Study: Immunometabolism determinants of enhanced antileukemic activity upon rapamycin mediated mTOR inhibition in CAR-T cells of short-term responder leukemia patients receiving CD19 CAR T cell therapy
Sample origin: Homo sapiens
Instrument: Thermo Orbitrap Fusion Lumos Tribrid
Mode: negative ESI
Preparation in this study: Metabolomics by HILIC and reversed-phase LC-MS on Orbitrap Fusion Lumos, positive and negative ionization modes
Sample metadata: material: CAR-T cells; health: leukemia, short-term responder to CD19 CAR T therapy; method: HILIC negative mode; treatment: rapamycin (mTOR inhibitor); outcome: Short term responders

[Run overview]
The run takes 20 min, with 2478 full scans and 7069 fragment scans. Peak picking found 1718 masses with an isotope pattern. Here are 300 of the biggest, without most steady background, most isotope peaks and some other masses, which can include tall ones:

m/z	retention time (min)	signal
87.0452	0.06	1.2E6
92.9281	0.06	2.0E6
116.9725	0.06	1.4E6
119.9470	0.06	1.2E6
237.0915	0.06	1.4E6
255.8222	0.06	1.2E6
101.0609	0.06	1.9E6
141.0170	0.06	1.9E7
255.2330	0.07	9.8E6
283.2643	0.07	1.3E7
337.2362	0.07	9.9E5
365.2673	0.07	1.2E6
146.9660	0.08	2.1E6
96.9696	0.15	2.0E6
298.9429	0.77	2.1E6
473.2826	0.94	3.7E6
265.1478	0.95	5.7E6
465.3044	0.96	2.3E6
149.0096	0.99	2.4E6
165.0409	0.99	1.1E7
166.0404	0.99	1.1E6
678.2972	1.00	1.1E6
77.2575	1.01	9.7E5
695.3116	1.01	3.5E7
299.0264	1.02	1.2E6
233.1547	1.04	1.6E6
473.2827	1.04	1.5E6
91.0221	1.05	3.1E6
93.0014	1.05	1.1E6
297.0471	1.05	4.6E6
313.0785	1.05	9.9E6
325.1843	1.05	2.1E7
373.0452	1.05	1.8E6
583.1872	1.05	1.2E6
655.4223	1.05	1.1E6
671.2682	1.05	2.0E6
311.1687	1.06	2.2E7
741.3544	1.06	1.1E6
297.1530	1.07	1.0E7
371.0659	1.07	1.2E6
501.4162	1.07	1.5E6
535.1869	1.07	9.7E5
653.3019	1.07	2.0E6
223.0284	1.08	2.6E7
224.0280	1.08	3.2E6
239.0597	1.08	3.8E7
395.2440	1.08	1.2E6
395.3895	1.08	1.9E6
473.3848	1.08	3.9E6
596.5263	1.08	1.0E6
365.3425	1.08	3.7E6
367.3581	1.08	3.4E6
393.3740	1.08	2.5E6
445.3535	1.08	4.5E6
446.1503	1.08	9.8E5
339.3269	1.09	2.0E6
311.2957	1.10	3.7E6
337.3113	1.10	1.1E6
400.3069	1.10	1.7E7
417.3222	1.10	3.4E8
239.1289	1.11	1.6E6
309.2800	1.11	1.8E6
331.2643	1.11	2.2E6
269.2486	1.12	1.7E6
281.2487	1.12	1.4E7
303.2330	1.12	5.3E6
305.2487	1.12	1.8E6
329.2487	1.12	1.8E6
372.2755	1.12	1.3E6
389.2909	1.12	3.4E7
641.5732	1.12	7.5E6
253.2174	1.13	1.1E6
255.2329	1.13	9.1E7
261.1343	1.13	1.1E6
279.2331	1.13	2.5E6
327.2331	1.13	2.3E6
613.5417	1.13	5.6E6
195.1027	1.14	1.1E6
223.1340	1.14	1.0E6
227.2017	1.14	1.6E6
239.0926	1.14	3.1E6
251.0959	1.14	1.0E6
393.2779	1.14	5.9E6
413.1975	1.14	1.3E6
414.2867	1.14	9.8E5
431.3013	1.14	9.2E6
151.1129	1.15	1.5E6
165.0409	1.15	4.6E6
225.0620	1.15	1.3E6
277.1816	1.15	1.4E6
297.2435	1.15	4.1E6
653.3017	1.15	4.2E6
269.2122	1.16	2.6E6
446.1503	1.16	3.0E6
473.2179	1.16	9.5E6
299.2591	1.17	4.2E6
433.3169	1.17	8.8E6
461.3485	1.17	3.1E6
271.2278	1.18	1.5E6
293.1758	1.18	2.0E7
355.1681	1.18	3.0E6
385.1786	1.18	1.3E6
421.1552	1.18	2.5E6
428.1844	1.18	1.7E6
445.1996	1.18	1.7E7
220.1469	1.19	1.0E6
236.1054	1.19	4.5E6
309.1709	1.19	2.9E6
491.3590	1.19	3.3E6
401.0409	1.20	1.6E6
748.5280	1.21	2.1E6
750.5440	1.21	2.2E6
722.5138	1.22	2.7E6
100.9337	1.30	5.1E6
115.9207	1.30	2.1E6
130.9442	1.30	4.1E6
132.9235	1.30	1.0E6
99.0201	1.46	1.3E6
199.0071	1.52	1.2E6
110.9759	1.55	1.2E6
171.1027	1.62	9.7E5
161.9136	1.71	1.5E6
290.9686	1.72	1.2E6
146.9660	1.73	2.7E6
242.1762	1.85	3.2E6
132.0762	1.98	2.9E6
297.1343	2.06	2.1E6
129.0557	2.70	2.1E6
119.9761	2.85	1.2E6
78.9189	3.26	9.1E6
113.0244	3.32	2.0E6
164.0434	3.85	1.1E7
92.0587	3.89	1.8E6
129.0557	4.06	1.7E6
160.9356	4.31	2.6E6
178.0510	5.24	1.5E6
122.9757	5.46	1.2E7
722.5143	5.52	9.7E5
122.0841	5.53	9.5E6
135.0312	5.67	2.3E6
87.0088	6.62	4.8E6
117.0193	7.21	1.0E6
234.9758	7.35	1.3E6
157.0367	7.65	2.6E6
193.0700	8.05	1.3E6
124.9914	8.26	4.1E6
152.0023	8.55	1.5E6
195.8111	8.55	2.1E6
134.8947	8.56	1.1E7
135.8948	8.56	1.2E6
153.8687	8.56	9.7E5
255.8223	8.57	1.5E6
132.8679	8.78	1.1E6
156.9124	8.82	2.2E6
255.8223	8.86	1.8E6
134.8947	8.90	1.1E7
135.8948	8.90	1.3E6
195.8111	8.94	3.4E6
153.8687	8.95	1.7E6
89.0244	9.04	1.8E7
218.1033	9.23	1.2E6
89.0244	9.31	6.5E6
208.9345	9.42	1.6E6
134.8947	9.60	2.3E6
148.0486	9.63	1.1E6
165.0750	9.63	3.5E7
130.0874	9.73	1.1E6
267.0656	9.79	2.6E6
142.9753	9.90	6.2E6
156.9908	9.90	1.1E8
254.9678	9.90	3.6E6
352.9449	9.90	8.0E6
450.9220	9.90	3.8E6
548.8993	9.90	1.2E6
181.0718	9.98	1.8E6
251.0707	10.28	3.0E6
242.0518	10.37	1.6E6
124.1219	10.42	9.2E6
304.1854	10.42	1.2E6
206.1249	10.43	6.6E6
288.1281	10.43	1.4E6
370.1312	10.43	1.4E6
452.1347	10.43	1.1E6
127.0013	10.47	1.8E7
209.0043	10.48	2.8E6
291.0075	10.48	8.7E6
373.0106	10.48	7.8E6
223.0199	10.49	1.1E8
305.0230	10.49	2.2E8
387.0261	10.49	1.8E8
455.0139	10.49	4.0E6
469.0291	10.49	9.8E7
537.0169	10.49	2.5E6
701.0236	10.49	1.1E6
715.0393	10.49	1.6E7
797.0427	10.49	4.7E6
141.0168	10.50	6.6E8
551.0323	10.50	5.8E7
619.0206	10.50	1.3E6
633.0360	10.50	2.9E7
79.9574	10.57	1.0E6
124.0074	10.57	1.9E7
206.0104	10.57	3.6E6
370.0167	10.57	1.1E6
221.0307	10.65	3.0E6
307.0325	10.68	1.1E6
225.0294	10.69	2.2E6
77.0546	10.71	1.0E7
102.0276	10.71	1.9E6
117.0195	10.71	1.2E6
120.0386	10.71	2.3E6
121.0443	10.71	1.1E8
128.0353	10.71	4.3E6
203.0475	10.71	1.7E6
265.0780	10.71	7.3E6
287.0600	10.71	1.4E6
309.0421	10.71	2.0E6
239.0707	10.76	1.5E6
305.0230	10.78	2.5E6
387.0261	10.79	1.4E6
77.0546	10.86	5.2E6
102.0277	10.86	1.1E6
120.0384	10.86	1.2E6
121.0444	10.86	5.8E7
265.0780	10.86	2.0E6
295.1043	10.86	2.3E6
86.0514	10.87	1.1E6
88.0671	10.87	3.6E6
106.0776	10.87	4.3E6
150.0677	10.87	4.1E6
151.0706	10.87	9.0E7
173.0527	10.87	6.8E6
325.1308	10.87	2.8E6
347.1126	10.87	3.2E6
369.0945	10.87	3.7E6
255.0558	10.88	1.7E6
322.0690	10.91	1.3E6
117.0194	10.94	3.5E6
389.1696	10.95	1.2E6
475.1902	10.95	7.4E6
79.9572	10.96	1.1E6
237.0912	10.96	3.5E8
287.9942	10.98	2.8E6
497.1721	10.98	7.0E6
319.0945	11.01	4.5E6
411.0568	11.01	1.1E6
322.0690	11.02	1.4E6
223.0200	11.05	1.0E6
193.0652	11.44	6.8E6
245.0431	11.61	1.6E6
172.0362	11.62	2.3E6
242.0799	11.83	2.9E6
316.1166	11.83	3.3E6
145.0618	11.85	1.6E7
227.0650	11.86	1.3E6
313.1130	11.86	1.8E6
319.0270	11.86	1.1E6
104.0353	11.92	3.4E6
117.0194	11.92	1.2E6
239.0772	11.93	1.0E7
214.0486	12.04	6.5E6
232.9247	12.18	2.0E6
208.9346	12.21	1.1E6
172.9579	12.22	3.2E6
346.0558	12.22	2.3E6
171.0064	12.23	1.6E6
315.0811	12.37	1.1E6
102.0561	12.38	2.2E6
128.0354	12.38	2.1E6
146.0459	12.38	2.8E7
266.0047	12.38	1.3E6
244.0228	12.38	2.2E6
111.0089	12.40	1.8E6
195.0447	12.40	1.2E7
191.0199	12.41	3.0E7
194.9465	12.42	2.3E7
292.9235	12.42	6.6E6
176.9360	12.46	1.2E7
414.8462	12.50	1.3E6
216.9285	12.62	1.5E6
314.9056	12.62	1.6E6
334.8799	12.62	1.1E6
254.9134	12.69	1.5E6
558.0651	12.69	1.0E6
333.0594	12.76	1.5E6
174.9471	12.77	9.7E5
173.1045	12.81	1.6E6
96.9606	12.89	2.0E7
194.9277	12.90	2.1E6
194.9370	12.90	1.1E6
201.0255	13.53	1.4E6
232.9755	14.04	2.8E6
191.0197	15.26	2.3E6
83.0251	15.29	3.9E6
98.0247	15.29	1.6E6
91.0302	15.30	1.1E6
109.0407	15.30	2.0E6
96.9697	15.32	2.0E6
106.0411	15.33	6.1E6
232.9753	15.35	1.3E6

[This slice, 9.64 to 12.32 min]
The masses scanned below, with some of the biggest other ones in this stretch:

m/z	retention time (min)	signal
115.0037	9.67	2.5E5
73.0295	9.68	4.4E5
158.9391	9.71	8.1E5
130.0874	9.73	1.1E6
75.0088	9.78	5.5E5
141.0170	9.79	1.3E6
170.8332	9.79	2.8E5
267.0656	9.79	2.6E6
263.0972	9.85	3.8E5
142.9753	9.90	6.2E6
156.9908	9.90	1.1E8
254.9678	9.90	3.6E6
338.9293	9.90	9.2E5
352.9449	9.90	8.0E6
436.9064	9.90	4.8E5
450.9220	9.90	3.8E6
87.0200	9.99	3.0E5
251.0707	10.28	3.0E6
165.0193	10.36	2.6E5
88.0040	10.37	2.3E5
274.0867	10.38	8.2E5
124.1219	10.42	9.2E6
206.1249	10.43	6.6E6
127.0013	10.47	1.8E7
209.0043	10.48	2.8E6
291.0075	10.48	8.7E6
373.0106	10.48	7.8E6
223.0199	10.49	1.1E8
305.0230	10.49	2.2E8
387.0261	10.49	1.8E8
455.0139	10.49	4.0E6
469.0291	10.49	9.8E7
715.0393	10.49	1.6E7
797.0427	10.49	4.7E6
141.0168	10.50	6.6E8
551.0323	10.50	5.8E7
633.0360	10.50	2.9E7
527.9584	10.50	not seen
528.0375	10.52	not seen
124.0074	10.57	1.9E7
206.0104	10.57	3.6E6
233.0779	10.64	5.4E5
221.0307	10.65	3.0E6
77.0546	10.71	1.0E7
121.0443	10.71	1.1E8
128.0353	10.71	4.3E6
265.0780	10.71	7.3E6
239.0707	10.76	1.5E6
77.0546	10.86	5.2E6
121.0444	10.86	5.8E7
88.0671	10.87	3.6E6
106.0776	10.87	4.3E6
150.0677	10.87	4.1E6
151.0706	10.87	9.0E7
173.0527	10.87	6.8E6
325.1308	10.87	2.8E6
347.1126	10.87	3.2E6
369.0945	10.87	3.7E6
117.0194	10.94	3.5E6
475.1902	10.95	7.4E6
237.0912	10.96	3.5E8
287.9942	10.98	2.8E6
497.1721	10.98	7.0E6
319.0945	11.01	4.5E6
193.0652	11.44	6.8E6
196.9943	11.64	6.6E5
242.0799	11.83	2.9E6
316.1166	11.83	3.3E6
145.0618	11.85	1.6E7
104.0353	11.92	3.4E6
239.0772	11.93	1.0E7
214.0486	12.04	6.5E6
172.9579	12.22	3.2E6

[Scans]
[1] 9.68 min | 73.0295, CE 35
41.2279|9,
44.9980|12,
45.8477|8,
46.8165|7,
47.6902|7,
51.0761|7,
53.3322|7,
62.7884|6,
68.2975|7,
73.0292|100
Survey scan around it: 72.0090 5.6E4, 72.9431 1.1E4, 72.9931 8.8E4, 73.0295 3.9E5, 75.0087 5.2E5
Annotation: Composition C3H5O2-; not identified further. This scan alone may not settle the call.

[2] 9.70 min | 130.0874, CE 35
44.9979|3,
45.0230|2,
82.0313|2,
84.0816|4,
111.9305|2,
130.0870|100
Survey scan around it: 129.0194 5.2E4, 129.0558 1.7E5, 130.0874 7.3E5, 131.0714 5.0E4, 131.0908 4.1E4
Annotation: Composition C6H12NO2-; not identified further.
Annotated peaks:
  130.0870 C6H12NO2- (precursor)
  84.0816 C5H10N- loss of CH2O2
  44.9979 CHO2- loss of C5H11N

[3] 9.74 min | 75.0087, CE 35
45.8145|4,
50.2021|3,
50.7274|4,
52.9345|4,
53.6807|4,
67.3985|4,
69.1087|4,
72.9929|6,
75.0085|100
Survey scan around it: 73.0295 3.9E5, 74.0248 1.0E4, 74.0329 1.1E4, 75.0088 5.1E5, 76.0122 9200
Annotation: Likely formula C2H4O3 ([M-H]-, ion C2H3O3-).

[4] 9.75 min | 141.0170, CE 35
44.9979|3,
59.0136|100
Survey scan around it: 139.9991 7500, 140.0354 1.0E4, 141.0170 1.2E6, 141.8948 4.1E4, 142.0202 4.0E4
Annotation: Probably not a sample metabolite as such: salt cluster ion, C4H6O4Na-.

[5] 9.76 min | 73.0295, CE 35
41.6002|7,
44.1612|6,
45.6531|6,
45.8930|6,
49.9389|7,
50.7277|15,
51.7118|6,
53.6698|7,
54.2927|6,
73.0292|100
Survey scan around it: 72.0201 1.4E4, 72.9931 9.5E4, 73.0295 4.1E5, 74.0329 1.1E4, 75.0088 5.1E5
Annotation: Composition C3H5O2-; not identified further. This scan alone may not settle the call.

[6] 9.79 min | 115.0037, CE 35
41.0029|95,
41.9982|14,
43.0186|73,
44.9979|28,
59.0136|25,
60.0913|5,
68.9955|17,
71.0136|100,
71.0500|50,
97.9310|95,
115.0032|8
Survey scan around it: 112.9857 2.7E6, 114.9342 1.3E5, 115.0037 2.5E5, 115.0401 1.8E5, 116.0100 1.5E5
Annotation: Losses from the precursor: CO2 to 71.0136, C2H2O3 to 41.0029. Small ions: 71.0136 C3H3O2-, 59.0136 C2H3O2-, 43.0186 C2H3O-, 41.0029 C2HO-. The spectrum may be mixed.

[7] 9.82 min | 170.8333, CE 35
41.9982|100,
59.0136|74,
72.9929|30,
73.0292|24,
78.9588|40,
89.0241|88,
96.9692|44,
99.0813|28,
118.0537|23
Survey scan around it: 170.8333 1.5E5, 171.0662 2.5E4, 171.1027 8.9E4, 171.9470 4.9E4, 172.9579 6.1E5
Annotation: Not annotated.

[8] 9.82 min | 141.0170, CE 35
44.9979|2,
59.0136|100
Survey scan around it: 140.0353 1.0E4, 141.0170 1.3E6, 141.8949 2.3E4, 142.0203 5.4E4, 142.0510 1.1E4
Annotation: Probably not a sample metabolite as such: salt cluster ion, C4H6O4Na-.

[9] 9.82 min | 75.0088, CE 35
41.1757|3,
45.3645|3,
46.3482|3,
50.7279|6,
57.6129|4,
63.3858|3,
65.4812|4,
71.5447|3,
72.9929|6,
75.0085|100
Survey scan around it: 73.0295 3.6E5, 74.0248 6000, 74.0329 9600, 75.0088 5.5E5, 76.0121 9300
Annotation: Composition C2H3O3-; not identified further. This scan alone may not settle the call.

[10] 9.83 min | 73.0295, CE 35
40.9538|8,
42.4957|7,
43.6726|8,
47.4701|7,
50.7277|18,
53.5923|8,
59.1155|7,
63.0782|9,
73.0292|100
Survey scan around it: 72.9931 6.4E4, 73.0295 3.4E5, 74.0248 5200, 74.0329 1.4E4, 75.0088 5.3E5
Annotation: Composition C3H5O2-; not identified further. This scan alone may not settle the call.

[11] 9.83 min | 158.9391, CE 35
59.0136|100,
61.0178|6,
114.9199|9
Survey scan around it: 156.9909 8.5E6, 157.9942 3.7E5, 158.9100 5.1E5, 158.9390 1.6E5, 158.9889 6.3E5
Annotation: Reads as inorganic or metal-containing ion. This scan alone may not settle the call. The spectrum may be mixed.

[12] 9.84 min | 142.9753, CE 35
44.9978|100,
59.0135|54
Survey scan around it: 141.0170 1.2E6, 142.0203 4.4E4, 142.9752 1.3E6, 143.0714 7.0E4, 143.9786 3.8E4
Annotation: Probably not a sample metabolite as such: salt cluster ion, C3H4O4K-.

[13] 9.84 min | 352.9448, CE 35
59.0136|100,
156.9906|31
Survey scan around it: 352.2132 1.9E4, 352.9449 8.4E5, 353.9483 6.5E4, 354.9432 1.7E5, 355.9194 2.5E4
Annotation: Probably not a sample metabolite as such: salt cluster ion, C6H12O10PK2-.

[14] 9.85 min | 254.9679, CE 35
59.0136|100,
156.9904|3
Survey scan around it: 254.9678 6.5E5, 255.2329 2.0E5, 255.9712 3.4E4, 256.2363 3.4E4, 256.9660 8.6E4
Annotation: Probably not a sample metabolite as such: salt cluster ion, C6H9O6K2-.

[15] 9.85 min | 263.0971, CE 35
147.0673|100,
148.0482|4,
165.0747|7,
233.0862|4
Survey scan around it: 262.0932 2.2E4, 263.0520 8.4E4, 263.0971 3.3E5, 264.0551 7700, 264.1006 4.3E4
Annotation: Formula C12H16N4OS ([M-H]-), rings plus double bonds: 7. No structure assigned.
Annotated peaks:
  165.0747 C10H13S- loss of C2H2N4O
  147.0673 C7H7N4- loss of C5H8OS

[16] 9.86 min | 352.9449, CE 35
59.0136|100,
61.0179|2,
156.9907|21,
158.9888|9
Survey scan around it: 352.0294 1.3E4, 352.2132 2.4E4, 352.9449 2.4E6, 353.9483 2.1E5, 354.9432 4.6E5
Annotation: Probably not a sample metabolite as such: salt cluster ion, C6H12O10PK2-.

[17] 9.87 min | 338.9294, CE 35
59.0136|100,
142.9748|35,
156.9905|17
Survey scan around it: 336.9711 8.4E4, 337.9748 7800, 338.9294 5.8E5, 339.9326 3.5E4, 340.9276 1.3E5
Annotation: Probably not a sample metabolite as such: salt cluster ion, C5H10O10PK2-.

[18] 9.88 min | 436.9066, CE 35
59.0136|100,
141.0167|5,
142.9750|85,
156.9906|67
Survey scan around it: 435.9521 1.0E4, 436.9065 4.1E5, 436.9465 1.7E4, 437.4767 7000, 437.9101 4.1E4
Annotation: Probably not a sample metabolite as such: salt cluster ion, C5H7O14PNa5-.

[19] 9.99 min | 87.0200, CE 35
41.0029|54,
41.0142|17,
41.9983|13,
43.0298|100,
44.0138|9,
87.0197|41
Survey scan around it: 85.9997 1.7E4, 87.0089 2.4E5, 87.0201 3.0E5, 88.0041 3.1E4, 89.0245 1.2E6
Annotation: Composition C2H3N2O2-; not identified further. Class: Carboxylic acids and derivatives.
Annotated peaks:
  87.0197 C2H3N2O2- (precursor)
  44.0138 CH2NO- loss of HNCO
  41.9983 CNO- loss of CH3NO

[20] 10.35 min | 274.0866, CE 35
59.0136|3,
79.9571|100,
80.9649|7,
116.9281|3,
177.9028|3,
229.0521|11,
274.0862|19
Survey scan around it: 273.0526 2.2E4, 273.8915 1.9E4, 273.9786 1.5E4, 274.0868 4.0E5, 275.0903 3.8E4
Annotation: Likely formula C10H17N3O4S ([M-H]-, ion C10H16N3O4S-).
Annotated peaks:
  274.0862 C10H16N3O4S- (precursor)
  229.0521 C8H11N3O3S-•
  80.9649 HO3S- loss of C10H15N3O
Possible structures for C10H17N3O4S [M-H]- (probability):
  0.19 Nc1ccc(N(CCO)CCS(=O)(=O)O)cc1N (in silico)
  0.81 something else

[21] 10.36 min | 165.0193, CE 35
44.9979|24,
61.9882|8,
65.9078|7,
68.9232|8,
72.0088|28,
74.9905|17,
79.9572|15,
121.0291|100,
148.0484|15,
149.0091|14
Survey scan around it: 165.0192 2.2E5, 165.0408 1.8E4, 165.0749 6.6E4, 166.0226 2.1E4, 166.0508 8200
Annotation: Likely formula C8H6O4 ([M-H]-, ion C8H5O4-).
Annotated peaks:
  121.0291 C7H5O2- loss of CO2
  44.9979 CHO2- loss of C7H4O2

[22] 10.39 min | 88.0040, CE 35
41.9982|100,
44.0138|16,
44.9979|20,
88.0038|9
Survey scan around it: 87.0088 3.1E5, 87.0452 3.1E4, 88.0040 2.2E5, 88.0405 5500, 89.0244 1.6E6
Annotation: Composition C2H2NO3-; not identified further.
Annotated peaks:
  88.0038 C2H2NO3- (precursor)
  44.9979 CHO2- loss of HNCO
  44.0138 CH2NO- loss of CO2
  41.9982 CNO- loss of CH2O2

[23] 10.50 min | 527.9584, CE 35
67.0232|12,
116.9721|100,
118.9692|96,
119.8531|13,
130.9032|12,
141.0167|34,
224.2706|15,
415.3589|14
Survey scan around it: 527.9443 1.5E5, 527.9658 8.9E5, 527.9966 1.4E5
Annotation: Reads as inorganic or metal-containing ion.

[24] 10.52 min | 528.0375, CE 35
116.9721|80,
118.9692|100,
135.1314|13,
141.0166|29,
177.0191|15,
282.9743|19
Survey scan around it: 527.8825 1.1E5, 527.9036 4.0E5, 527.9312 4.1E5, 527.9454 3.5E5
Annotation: Reads as inorganic or metal-containing ion.

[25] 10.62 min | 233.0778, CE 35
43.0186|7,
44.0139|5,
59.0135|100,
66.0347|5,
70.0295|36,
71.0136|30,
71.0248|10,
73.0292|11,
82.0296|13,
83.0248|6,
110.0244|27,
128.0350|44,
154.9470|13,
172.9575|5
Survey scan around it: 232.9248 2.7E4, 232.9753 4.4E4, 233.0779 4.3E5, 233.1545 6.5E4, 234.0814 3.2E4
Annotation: Likely formula C8H14N2O6 ([M-H]-, ion C8H13N2O6-).
Annotated peaks:
  128.0350 C5H6NO3- loss of C3H7NO3
  110.0244 C5H4NO2- loss of C3H9NO4
  83.0248 C3H3N2O- loss of C5H10O5
  82.0296 C4H4NO- loss of C4H9NO5
  73.0292 C3H5O2- loss of C5H8N2O4
  71.0248 C2H3N2O- loss of C6H10O5
  71.0136 C3H3O2- loss of C5H10N2O4
  70.0295 C3H4NO- loss of C5H9NO5
  66.0347 C4H4N- loss of C4H9NO6
  59.0135 C2H3O2- loss of C6H10N2O4
  44.0139 CH2NO- loss of C7H11NO5
  43.0186 C2H3O- loss of C6H10N2O5

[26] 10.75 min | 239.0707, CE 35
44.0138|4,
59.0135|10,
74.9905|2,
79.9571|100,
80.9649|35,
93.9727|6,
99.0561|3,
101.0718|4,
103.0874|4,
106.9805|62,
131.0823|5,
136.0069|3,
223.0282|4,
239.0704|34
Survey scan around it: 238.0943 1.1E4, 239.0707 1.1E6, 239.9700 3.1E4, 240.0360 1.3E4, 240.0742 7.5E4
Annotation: Likely formula C7H16N2O5S ([M-H]-, ion C7H15N2O5S-).
Annotated peaks:
  239.0704 C7H15N2O5S- (precursor)
  131.0823 C5H11N2O2- loss of C2H4O3S
  106.9805 C2H3O3S- loss of C5H12N2O2
  80.9649 HO3S- loss of C7H14N2O2
  59.0135 C2H3O2- loss of C5H12N2O3S

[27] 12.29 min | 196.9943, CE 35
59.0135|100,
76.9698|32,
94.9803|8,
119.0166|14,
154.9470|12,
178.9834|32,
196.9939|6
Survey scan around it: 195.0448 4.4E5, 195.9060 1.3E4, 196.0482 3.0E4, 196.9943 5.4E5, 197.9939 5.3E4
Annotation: Losses from the precursor: H2O to 178.9834, C3H6 to 154.9470. Tentative formulas, best first: C5H9O4S2- 0.58. If right, neutral C5H10O4S2, [M-H]-. If C5H9O4S2-: fragments: 178.9834 C5H7O3S2-, 154.9470 C2H3O4S2-, 119.0166 C4H7O2S-, 94.9803 CH3O3S-, 76.9698 CHO2S-, 59.0135 C2H3O2-.

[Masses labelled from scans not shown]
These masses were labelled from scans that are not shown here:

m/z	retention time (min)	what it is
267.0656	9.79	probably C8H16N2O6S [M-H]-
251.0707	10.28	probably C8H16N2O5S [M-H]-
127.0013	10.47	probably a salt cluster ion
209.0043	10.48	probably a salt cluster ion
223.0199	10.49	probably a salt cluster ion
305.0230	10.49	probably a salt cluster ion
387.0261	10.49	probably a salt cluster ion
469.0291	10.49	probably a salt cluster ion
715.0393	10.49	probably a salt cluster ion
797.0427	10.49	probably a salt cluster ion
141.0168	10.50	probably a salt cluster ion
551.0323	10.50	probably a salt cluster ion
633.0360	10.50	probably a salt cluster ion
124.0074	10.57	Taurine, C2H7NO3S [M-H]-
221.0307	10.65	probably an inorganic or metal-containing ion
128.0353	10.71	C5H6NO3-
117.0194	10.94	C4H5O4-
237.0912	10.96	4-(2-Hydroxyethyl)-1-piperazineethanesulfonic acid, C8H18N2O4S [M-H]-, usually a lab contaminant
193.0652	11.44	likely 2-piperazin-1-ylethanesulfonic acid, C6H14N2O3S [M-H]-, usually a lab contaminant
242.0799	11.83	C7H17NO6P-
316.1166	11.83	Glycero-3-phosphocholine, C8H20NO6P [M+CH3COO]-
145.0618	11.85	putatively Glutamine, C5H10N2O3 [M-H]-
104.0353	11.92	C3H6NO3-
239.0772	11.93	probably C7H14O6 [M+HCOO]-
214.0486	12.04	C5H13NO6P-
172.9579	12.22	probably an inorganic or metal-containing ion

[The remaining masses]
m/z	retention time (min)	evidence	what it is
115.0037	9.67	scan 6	unlabelled
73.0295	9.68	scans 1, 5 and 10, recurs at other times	probably C3H5O2- (perhaps background, or a peak's tail)
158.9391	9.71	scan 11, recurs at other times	probably an inorganic or metal-containing ion (perhaps background, or a peak's tail)
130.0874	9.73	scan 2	C6H12NO2-
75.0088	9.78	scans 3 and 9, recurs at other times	probably C2H4O3 [M-H]- (perhaps background, or a peak's tail)
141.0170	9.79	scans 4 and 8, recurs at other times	probably a salt cluster ion (perhaps background, or a peak's tail)
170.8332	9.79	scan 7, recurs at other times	unlabelled (perhaps background, or a peak's tail)
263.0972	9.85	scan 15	probably C12H16N4OS [M-H]-
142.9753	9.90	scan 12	probably a salt cluster ion
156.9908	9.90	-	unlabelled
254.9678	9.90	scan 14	probably a salt cluster ion
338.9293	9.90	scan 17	probably a salt cluster ion
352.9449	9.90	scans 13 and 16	probably a salt cluster ion
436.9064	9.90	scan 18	probably a salt cluster ion
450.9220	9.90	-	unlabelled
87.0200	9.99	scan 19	C2H3N2O2-
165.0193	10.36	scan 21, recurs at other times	probably C8H6O4 [M-H]- (perhaps background, or a peak's tail)
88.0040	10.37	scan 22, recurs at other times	C2H2NO3- (perhaps background, or a peak's tail)
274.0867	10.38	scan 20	probably C10H17N3O4S [M-H]-
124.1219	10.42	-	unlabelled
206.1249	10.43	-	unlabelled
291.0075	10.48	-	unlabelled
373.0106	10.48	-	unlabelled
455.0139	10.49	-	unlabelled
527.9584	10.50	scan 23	probably an inorganic or metal-containing ion (not in the survey scan, so doubtful)
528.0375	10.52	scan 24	probably an inorganic or metal-containing ion (not in the survey scan, so doubtful)
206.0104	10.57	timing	probably [M-H+CH3COONa]- of the molecule that gives 124.0074 (Taurine)
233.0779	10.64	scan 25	probably C8H14N2O6 [M-H]-
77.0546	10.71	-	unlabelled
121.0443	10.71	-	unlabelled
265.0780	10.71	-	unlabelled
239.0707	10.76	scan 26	probably C7H16N2O5S [M-H]-
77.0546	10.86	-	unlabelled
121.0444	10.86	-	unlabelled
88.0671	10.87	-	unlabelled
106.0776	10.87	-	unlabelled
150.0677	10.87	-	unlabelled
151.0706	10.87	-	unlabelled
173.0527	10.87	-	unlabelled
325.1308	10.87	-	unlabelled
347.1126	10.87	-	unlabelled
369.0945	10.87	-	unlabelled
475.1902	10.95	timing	probably [2M-H]- of the molecule that gives 237.0912 (C8H18N2O4S), usually a lab contaminant
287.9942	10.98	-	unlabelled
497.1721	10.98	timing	probably [2M+Na-2H]- of the molecule that gives 237.0912 (C8H18N2O4S), usually a lab contaminant
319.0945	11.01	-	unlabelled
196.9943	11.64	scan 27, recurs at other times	unlabelled (perhaps background, or a peak's tail)

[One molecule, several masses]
- At 10.57 min, 2 masses probably come from one molecule, Taurine (C2H7NO3S): 124.0074 [M-H]- and 206.0104 [M-H+CH3COONa]-.
- At 10.96 min, 3 masses probably come from one molecule, 4-(2-Hydroxyethyl)-1-piperazineethanesulfonic acid (C8H18N2O4S), usually a lab contaminant: 237.0912 [M-H]-, 475.1902 [2M-H]- and 497.1721 [2M+Na-2H]-.